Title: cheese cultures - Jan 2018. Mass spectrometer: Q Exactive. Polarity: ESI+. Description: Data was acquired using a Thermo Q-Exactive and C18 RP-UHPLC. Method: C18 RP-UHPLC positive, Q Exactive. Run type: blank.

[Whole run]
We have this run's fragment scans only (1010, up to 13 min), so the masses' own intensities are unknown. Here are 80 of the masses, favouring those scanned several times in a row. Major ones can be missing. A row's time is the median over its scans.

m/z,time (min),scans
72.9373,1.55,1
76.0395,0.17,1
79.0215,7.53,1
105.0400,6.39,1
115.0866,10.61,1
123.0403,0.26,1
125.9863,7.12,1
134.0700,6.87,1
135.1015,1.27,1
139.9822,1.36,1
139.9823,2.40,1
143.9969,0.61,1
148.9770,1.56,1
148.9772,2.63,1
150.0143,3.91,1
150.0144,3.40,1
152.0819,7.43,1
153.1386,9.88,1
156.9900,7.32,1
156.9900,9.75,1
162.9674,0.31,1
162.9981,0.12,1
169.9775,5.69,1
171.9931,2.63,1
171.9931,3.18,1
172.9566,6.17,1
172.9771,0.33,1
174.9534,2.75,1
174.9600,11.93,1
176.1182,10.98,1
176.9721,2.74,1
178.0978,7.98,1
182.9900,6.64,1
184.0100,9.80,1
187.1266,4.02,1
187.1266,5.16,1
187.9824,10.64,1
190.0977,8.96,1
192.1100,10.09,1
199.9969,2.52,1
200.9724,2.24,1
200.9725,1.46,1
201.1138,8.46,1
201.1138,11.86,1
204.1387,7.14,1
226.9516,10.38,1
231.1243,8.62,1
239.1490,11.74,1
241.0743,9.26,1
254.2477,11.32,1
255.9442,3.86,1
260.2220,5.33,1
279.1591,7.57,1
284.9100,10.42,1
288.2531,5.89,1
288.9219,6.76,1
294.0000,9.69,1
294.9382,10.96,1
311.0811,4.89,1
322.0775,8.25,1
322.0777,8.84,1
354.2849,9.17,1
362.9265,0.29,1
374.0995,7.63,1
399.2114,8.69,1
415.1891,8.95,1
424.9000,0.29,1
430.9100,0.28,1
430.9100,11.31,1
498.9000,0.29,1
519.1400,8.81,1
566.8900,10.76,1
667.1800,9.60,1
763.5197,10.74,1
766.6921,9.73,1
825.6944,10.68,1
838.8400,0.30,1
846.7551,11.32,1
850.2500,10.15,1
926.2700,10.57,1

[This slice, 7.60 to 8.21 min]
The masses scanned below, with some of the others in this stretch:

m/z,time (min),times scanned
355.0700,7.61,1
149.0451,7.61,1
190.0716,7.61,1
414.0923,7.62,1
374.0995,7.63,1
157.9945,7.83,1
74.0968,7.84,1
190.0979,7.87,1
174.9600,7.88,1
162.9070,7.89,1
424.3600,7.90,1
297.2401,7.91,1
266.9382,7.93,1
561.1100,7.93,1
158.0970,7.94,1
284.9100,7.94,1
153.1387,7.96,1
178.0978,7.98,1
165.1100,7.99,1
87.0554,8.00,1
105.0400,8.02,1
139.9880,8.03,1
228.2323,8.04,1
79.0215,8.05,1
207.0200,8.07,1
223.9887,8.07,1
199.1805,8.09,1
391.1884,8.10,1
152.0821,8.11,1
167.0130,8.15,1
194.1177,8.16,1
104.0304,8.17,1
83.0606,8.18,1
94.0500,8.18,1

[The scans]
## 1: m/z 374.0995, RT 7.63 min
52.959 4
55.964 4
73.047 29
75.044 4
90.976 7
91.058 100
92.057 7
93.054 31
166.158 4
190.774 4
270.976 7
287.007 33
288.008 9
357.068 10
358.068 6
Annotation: Formula candidates: C18H20N3O2S2+ 0.55. Top candidate: [M+H]+ of C18H19N3O2S2. If C18H20N3O2S2+: assigned ions: 358.068 C17H16N3O2S2+, 91.058 C4H11S+, 75.044 C3H7O2+. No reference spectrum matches.

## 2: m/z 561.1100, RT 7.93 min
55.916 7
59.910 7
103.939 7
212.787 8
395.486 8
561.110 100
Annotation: Likely inorganic or metal-containing ion.

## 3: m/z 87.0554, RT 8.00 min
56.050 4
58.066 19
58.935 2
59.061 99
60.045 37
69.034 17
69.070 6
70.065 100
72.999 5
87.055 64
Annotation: C3H7N2O+; most likely C3H6N2O as [M+H]+. No structure assigned.

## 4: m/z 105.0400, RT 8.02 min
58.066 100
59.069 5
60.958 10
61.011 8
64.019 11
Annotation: No formula scored well. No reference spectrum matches.

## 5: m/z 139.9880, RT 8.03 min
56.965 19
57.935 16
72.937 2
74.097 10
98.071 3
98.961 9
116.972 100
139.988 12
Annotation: Likely inorganic or metal-containing ion.

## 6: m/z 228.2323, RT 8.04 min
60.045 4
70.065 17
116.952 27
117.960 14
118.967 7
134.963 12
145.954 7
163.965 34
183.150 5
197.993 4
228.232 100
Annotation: Likely inorganic or metal-containing ion.

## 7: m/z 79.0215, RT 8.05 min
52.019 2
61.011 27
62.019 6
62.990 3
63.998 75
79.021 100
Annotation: [M+H]+ of C2H6OS: Dimethyl sulfoxide, C[S+](C)[O-].
Chance of each structure for C2H6OS [M+H]+: Dimethyl sulfoxide, C[S+](C)[O-] (0.90); other (0.10)
Assigned peaks: 61.011 C2H5S+ loss of H2O; 79.021 C2H7OS+ precursor

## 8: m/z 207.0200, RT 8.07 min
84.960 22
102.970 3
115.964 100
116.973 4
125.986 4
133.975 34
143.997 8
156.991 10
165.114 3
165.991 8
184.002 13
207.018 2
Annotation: Likely inorganic or metal-containing ion.

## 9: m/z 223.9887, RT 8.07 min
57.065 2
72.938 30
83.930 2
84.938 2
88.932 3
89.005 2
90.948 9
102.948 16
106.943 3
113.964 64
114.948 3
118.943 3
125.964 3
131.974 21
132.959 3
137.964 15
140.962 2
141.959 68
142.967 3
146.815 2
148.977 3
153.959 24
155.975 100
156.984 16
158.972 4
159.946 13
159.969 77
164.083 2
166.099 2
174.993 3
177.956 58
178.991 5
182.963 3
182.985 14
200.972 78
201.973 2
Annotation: Likely inorganic or metal-containing ion.

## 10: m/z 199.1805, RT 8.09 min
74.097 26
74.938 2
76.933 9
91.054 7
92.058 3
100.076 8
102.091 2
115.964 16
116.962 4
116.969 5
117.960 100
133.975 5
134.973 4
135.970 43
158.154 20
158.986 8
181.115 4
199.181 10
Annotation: C11H23N2O+; most likely C11H22N2O as [M+H]+. No structure assigned. Some main peaks are unassigned, so the spectrum may be mixed.

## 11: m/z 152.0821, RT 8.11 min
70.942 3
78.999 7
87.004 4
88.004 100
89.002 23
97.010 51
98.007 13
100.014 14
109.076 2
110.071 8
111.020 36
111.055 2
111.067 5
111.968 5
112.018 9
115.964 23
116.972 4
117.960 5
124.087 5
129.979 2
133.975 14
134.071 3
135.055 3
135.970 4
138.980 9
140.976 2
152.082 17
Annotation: Tentative composition C7H10N3O+. The call may need more than this one scan. Some main peaks are unassigned, so the spectrum may be mixed.

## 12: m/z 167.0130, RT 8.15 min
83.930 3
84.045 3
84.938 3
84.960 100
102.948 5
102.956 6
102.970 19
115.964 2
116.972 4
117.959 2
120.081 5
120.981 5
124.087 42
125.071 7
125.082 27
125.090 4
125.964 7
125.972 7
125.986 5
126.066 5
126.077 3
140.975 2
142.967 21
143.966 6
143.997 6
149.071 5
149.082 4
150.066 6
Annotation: Likely inorganic or metal-containing ion. This scan alone may not settle the call.

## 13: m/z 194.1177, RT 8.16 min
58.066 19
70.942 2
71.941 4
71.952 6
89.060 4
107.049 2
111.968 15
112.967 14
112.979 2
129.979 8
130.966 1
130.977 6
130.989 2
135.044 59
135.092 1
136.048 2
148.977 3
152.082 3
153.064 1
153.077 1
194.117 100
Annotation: C11H16NO2+; most likely C11H16NO2 as [M]+. No structure assigned.
Chance of each structure for C11H16NO2 [M]+: (4-carboxyphenyl)methyl-trimethylazanium, C[N+](C)(C)Cc1ccc(C(=O)O)cc1 (0.44); other (0.56)
Assigned peaks: 58.066 C3H8N+; 135.044 C8H7O2+ loss of C3H9N; 194.117 C11H16NO2+ precursor

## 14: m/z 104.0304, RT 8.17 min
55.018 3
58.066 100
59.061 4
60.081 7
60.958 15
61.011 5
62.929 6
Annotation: No formula scored well. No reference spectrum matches.

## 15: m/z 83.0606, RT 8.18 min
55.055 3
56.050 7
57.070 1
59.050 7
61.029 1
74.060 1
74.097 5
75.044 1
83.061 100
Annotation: C4H7N2+; most likely C4H6N2 as [M+H]+. No structure assigned.

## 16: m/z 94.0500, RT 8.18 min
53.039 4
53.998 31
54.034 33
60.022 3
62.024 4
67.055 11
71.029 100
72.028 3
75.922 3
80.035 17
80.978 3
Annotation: No formula scored well. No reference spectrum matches.

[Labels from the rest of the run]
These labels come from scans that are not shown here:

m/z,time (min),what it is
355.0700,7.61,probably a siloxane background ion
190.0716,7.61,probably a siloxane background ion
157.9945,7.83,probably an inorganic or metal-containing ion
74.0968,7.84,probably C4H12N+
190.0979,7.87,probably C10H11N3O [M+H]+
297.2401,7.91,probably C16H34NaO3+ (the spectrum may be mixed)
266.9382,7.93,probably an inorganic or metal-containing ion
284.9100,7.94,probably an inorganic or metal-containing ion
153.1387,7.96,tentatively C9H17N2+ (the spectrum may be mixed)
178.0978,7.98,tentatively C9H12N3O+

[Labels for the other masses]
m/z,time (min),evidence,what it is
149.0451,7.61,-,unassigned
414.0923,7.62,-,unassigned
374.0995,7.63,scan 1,unassigned
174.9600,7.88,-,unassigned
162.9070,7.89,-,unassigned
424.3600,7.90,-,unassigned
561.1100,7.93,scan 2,probably an inorganic or metal-containing ion
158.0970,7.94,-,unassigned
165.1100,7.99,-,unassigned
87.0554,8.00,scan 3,probably C3H6N2O [M+H]+
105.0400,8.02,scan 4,unassigned
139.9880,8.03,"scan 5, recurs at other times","probably an inorganic or metal-containing ion (perhaps background, or a peak's tail)"
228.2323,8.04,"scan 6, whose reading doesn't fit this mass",unassigned
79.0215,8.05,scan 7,"Dimethyl sulfoxide, C2H6OS [M+H]+, usually a lab contaminant"
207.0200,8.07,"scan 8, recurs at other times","probably an inorganic or metal-containing ion (perhaps background, or a peak's tail)"
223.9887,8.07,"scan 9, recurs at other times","probably an inorganic or metal-containing ion (perhaps background, or a peak's tail)"
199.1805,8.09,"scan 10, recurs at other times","probably C11H22N2O [M+H]+ (the spectrum may be mixed) (perhaps background, or a peak's tail)"
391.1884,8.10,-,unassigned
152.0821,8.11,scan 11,tentatively C7H10N3O+ (the spectrum may be mixed)
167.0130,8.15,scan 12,probably an inorganic or metal-containing ion
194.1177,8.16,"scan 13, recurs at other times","probably C11H16NO2 [M]+ (perhaps background, or a peak's tail)"
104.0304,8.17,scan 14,unassigned
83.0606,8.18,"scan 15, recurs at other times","probably C4H6N2 [M+H]+ (perhaps background, or a peak's tail)"
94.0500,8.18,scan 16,unassigned